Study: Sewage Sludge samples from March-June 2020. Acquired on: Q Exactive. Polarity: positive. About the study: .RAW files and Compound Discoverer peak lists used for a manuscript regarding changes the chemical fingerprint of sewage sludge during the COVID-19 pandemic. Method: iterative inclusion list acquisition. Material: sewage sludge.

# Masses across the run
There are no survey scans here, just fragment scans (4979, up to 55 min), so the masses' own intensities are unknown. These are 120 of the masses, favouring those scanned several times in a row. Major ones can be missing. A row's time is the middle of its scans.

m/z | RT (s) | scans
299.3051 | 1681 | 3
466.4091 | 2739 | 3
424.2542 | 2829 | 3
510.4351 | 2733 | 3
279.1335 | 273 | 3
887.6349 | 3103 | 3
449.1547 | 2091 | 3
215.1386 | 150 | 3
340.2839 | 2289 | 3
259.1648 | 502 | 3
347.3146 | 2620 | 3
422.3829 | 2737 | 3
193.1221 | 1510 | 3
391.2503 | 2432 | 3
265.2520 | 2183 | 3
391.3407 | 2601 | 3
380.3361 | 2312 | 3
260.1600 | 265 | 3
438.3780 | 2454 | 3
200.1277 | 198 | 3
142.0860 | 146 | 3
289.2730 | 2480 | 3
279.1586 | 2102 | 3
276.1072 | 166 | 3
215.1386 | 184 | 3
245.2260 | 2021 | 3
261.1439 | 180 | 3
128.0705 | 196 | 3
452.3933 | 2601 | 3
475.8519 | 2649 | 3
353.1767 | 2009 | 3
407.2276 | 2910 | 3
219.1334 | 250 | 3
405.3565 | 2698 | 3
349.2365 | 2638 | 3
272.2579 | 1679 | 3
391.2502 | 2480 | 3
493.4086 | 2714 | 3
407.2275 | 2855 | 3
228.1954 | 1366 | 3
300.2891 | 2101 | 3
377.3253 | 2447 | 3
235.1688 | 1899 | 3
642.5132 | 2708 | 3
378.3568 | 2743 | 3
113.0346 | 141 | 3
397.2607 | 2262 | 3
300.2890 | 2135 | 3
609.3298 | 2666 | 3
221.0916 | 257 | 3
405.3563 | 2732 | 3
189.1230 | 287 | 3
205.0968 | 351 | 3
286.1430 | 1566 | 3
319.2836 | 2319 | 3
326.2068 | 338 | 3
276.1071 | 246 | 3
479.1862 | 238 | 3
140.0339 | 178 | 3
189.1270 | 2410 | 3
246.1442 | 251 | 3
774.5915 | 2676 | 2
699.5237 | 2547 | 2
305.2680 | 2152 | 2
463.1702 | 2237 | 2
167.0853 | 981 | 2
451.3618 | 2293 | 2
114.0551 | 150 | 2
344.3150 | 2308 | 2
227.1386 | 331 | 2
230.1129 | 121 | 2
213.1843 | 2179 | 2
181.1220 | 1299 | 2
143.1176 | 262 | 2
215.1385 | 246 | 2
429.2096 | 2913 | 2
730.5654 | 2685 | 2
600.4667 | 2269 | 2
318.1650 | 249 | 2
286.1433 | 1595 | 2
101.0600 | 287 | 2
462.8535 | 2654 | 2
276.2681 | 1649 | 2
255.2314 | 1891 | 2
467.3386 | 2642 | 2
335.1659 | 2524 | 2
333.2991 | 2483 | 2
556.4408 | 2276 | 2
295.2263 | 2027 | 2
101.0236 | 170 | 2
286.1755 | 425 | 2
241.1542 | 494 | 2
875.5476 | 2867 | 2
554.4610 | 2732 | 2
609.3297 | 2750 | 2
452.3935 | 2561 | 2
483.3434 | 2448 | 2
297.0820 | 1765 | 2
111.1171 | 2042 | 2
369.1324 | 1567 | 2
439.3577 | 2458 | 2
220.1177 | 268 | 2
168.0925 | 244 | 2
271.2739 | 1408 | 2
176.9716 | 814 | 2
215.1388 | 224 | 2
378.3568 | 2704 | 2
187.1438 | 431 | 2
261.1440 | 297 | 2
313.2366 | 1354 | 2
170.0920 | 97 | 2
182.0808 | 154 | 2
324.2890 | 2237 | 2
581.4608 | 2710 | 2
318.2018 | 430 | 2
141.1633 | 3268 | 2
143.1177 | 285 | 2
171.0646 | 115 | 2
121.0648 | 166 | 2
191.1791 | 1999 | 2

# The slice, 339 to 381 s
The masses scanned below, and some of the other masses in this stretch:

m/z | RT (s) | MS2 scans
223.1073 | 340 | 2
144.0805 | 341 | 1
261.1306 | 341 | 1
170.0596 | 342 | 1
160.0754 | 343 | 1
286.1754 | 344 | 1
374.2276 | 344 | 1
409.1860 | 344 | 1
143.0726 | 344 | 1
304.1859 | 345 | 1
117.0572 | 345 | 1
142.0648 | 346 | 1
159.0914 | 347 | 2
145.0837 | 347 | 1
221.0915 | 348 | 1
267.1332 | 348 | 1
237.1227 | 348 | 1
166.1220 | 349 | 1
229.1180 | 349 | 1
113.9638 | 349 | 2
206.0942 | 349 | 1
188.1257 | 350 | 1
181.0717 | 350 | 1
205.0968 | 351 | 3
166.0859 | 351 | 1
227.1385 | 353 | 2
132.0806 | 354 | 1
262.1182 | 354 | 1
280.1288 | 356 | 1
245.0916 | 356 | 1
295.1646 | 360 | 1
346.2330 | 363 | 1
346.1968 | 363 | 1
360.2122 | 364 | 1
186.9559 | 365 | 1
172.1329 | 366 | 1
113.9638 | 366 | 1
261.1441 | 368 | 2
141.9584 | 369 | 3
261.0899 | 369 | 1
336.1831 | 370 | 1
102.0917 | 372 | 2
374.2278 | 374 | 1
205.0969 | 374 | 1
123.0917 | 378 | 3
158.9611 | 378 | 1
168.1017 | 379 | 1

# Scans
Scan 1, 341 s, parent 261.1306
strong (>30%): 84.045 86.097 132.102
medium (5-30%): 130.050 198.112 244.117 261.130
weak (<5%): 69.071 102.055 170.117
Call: No confident match or formula.

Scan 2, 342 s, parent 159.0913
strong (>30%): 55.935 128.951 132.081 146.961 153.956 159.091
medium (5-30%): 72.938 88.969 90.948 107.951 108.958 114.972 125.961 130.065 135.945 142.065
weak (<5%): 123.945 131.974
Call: Likely inorganic or metal-containing ion. (p = 0.80)

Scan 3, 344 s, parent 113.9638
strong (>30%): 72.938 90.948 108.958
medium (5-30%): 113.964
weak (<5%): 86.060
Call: Reads as iron adduct ion (FeC2H4NO+). (p = 0.97)

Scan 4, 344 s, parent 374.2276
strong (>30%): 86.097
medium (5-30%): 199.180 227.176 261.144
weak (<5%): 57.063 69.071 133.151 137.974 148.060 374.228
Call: Tentatively Ile-Ile-Glu, CCC(C)C(N)C(=O)NC(C(=O)NC(CCC(=O)O)C(=O)O)C(C)CC or a related isomer (C17H31N3O6, [M+H]+). (p = 0.51).
Structure candidates for C17H31N3O6 [M+H]+, most likely first:
  Ile-Ile-Glu, CCC(C)C(N)C(=O)NC(C(=O)NC(CCC(=O)O)C(=O)O)C(C)CC, p=0.16
  Leu-Leu-Glu, CC(C)CC(N)C(=O)NC(CC(C)C)C(=O)NC(CCC(=O)O)C(=O)O, p=0.10
  Ile-Leu-Glu, CCC(C)C(N)C(=O)NC(CC(C)C)C(=O)NC(CCC(=O)O)C(=O)O, p=0.07
  Leu-Ile-Glu, CCC(C)C(NC(=O)C(N)CC(C)C)C(=O)NC(CCC(=O)O)C(=O)O, p=0.05
  none of these, p=0.62
Assigned peaks:
  374.228 precursor
  227.176 C12H23N2O2+
  199.180 C11H23N2O+
  148.060 C5H10NO4+
  86.097 C5H12N+

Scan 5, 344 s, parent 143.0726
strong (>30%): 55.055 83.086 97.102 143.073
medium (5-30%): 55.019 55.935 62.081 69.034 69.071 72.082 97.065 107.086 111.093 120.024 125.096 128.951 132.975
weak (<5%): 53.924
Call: Small ions: 83.086 C6H11+.

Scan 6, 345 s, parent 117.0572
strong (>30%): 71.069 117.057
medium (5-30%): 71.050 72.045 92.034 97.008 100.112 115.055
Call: No annotation.

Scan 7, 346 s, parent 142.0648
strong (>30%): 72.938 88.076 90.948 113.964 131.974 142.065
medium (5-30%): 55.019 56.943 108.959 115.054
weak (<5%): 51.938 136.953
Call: Likely inorganic or metal-containing ion. (p = 0.80)

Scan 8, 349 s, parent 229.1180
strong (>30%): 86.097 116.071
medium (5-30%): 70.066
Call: Ion formula probably C10H17N2O4+. (p = 0.59). Likely class: Carboxylic acids and derivatives.
Assigned peaks:
  116.071 C5H10NO2+
  86.097 C5H12N+
  70.066 C4H8N+

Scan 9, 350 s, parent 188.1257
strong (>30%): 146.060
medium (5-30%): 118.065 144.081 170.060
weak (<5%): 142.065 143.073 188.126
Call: Ion formula probably C12H15N2+. The selected precursor is its M+1 isotope peak.

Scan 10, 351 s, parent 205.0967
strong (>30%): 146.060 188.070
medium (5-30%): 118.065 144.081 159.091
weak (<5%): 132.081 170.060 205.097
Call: [M+H]+ of C11H12N2O2, probably Tryptophan, NC(Cc1c[nH]c2ccccc12)C(=O)O. (p = 0.84). Likely class: Indoles and derivatives.
Structure candidates for C11H12N2O2 [M+H]+, most likely first:
  Tryptophan, NC(Cc1c[nH]c2ccccc12)C(=O)O, p=0.84
  none of these, p=0.16
Assigned peaks:
  205.097 precursor
  188.070 C11H10NO2+
  170.060 C11H8NO+
  159.091 C10H11N2+ tryptophan immonium
  146.060 C9H8NO+
  144.081 C10H10N+
  132.081 C9H10N+ from *Cc1c[nH]c2ccccc12
  118.065 C8H8N+ from *c1c[nH]c2ccccc12

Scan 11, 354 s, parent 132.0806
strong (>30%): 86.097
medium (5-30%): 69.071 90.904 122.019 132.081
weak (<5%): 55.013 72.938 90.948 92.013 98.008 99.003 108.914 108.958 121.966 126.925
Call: Composition C9H10N+; not identified further. Some main peaks are unassigned, so the spectrum may be mixed.

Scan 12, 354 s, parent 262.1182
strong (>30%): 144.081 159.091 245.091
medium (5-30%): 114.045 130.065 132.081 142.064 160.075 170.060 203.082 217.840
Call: [M+H]+ of C13H15N3O3: Trp-gly, NC(Cc1c[nH]c2ccccc12)C(=O)NCC(=O)O, or an isomer much like it. (p = 0.91). Likely class: Carboxylic acids and derivatives.
Assigned peaks:
  203.082 C11H11N2O2+
  170.060 C11H8NO+
  159.091 C10H11N2+
  144.081 C10H10N+
  132.081 C9H10N+
  130.065 C9H8N+

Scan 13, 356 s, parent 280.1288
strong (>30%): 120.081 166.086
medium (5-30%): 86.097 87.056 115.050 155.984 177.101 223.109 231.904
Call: Likely Gly-Gly-Phe, NCC(=O)NCC(=O)NC(Cc1ccccc1)C(=O)O or a close isomer (C13H17N3O4, [M+H]+). (p = 0.74).
Assigned peaks:
  166.086 C9H12NO2+
  120.081 C8H10N+
  115.050 C4H7N2O2+
  87.056 C3H7N2O+
  86.097 C5H12N+

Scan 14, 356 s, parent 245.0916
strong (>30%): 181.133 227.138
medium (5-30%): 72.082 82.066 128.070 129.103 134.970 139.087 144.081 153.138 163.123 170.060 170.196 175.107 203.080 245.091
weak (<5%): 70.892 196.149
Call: Elutes with scan 12, and the two masses fit one molecule, C13H15N3O3, as [M+H]+ there and [M+H-NH3]+ here. That would make the ion C13H13N2O3+.

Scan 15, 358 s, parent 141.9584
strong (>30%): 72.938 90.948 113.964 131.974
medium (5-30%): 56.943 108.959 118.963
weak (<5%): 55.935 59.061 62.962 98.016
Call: Likely inorganic or metal-containing ion. (p = 0.80)

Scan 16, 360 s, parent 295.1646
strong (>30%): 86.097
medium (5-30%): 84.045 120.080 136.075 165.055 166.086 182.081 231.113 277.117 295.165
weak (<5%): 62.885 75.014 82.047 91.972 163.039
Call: Tentatively H-Leu-Tyr-OH, CC(C)CC(N)C(=O)NC(Cc1ccc(O)cc1)C(=O)O or a related isomer (C15H22N2O4, [M+H]+). (p = 0.55).
Assigned peaks:
  295.165 precursor
  231.113 C13H15N2O2+
  182.081 C9H12NO3+
  166.086 C9H12NO2+
  165.055 C9H9O3+
  163.039 C9H7O3+
  136.075 C8H10NO+
  120.080 C8H10N+
  86.097 C5H12N+
  84.045 C4H6NO+

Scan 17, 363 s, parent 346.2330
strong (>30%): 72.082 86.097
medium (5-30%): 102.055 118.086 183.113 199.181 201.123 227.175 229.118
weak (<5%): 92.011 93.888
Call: Tentatively Leu-Thr-Ile, CCC(C)C(NC(=O)C(NC(=O)C(N)CC(C)C)C(C)O)C(=O)O or a related isomer (C16H31N3O5, [M+H]+). (p = 0.51).
Assigned peaks:
  199.181 C11H23N2O+
  183.113 C9H15N2O2+
  118.086 C5H12NO2+
  102.055 C4H8NO2+
  86.097 C5H12N+
  72.082 C4H10N+

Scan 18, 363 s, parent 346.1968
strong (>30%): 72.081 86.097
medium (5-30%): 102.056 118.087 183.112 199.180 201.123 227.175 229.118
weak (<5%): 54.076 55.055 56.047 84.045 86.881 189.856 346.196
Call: Ion C15H28N3O6+, likely [M+H]+ of C15H27N3O6; structure open. (p = 0.95).
Structure candidates for C15H27N3O6 [M+H]+, most likely first:
  Val-Glu-Val, CC(C)C(N)C(=O)NC(CCC(=O)O)C(=O)NC(C(=O)O)C(C)C, p=0.28
  Glu-Val-Val, CC(C)C(NC(=O)C(NC(=O)C(N)CCC(=O)O)C(C)C)C(=O)O, p=0.10
  none of these, p=0.62
Assigned peaks:
  346.196 precursor
  227.175 C12H23N2O2+
  201.123 C9H17N2O3+
  118.087 C5H12NO2+
  102.056 C4H8NO2+
  86.097 C5H12N+
  84.045 C4H6NO+
  72.081 C4H10N+

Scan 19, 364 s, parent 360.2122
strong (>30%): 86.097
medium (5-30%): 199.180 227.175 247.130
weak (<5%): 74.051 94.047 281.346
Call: Ion C16H30N3O6+, likely [M+H]+ of C16H29N3O6; structure open. (p = 0.98).
Structure candidates for C16H29N3O6 [M+H]+, most likely first:
  Ile-Ile-Asp, CCC(C)C(N)C(=O)NC(C(=O)NC(CC(=O)O)C(=O)O)C(C)CC, p=0.11
  Ile-Leu-Asp, CCC(C)C(N)C(=O)NC(CC(C)C)C(=O)NC(CC(=O)O)C(=O)O, p=0.09
  Leu-Ile-Asp, CCC(C)C(NC(=O)C(N)CC(C)C)C(=O)NC(CC(=O)O)C(=O)O, p=0.08
  Leu-Leu-Asp, CC(C)CC(N)C(=O)NC(CC(C)C)C(=O)NC(CC(=O)O)C(=O)O, p=0.06
  none of these, p=0.66
Assigned peaks:
  247.130 C10H19N2O5+
  227.175 C12H23N2O2+
  199.180 C11H23N2O+
  86.097 C5H12N+

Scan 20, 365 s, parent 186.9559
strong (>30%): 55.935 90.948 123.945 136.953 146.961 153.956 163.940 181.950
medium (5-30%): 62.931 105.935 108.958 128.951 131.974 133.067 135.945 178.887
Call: Likely inorganic or metal-containing ion. (p = 0.80)

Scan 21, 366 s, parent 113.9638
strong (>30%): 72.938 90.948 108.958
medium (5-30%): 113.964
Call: Reads as iron adduct ion (FeC2H4NO+). (p = 0.97)

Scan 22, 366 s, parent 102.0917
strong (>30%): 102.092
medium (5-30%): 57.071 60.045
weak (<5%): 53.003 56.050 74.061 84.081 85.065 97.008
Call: Precursor loses NH3 to 85.065, C2H4 to 74.061, C3H6 to 60.045, CH3NO to 57.071. Small ions: 85.065 C5H9O+.

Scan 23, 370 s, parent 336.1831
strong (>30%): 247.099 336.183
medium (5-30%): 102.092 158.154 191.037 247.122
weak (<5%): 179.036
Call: Composition C18H27ClN3O+; not identified further. A better scan would help confirm this.

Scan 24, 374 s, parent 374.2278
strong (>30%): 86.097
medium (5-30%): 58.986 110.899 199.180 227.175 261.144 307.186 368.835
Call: Ion C17H32N3O6+, likely [M+H]+ of C17H31N3O6; structure open. A better scan would help confirm this. (p = 0.93).
Structure candidates for C17H31N3O6 [M+H]+, most likely first:
  Ile-Ile-Glu, CCC(C)C(N)C(=O)NC(C(=O)NC(CCC(=O)O)C(=O)O)C(C)CC, p=0.06
  Leu-Leu-Glu, CC(C)CC(N)C(=O)NC(CC(C)C)C(=O)NC(CCC(=O)O)C(=O)O, p=0.05
  Ile-Leu-Glu, CCC(C)C(N)C(=O)NC(CC(C)C)C(=O)NC(CCC(=O)O)C(=O)O, p=0.04
  none of these, p=0.85
Assigned peaks:
  227.175 C12H23N2O2+
  86.097 C5H12N+

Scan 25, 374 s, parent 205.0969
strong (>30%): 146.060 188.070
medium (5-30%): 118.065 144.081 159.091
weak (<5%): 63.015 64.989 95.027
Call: [M+H]+ of C11H12N2O2, probably Tryptophan, NC(Cc1c[nH]c2ccccc12)C(=O)O. (p = 0.83).
Structure candidates for C11H12N2O2 [M+H]+, most likely first:
  Tryptophan, NC(Cc1c[nH]c2ccccc12)C(=O)O, p=0.83
  none of these, p=0.17
Assigned peaks:
  188.070 C11H10NO2+
  159.091 C10H11N2+ tryptophan immonium
  146.060 C9H8NO+
  144.081 C10H10N+
  118.065 C8H8N+ from *c1c[nH]c2ccccc12

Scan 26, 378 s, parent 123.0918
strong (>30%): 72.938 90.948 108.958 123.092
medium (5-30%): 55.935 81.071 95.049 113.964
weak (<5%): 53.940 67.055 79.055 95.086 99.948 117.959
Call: Ion formula probably C7H11N2+. The call may need more than this one scan. Some main peaks are unassigned, so the spectrum may be mixed.

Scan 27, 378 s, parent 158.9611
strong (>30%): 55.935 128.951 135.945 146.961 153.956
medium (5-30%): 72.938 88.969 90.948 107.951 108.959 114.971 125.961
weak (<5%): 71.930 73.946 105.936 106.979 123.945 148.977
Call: Likely inorganic or metal-containing ion. (p = 0.80)

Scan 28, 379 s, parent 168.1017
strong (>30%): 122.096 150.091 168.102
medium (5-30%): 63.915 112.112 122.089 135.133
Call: Ion C9H14NO2+, likely [M+H]+ of C9H13NO2; structure open. (p = 0.89).
Assigned peaks:
  168.102 precursor
  150.091 C9H12NO+
  122.096 C8H12N+
  112.112 C7H14N+

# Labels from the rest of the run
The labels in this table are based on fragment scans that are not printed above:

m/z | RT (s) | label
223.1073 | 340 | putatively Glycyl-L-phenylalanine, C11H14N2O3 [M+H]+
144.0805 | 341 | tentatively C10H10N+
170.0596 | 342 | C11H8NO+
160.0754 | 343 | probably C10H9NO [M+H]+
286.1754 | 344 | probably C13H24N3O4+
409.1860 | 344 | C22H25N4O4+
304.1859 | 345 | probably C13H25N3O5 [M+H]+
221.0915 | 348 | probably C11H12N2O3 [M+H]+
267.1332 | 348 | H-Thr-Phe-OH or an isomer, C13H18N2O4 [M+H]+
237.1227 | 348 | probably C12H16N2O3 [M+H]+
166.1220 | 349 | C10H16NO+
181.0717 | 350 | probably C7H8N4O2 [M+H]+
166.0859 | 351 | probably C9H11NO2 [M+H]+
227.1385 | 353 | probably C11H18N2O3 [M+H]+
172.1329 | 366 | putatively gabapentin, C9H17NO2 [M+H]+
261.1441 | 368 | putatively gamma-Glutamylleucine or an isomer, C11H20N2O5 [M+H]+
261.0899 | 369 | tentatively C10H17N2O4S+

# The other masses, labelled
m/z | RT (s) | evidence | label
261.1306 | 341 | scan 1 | not assigned
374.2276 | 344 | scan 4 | tentatively Ile-Ile-Glu or an isomer, C17H31N3O6 [M+H]+
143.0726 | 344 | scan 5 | not assigned
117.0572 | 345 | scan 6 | not assigned
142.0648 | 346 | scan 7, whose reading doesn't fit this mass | not assigned
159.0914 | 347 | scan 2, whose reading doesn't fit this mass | not assigned
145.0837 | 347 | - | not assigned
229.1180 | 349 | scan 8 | tentatively C10H17N2O4+
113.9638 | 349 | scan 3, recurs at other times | probably an iron adduct ion (perhaps background, or a peak's tail)
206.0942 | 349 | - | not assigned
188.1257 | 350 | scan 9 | perhaps an isotope peak of C12H15N2+
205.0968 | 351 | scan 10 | likely Tryptophan, C11H12N2O2 [M+H]+
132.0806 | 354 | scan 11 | probably C9H10N+ (the spectrum may be mixed)
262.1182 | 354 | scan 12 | Trp-gly or an isomer, C13H15N3O3 [M+H]+
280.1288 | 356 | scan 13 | likely Gly-Gly-Phe or an isomer, C13H17N3O4 [M+H]+
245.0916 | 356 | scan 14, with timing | probably [M+H-NH3]+ of the molecule that gives 262.1182 (Trp-gly or an isomer)
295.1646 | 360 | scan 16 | tentatively H-Leu-Tyr-OH or an isomer, C15H22N2O4 [M+H]+
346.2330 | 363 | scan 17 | tentatively Leu-Thr-Ile or an isomer, C16H31N3O5 [M+H]+
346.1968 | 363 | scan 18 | probably C15H27N3O6 [M+H]+
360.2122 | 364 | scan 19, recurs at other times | probably C16H29N3O6 [M+H]+ (perhaps background, or a peak's tail)
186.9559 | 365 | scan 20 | probably an inorganic or metal-containing ion
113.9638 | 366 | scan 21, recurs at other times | probably an iron adduct ion (perhaps background, or a peak's tail)
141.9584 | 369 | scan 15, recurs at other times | probably an inorganic or metal-containing ion (perhaps background, or a peak's tail)
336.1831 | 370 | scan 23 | probably C18H27ClN3O+
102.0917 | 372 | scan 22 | not assigned
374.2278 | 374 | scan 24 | probably C17H31N3O6 [M+H]+
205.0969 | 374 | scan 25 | likely Tryptophan, C11H12N2O2 [M+H]+
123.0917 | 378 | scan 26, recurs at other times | tentatively C7H11N2+ (the spectrum may be mixed) (perhaps background, or a peak's tail)
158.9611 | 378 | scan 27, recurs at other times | probably an inorganic or metal-containing ion (perhaps background, or a peak's tail)
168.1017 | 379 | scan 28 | probably C9H13NO2 [M+H]+

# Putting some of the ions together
- At 354 s, 2 masses probably come from one molecule, Trp-gly or an isomer (C13H15N3O3): 262.1182 [M+H]+ and 245.0916 [M+H-NH3]+.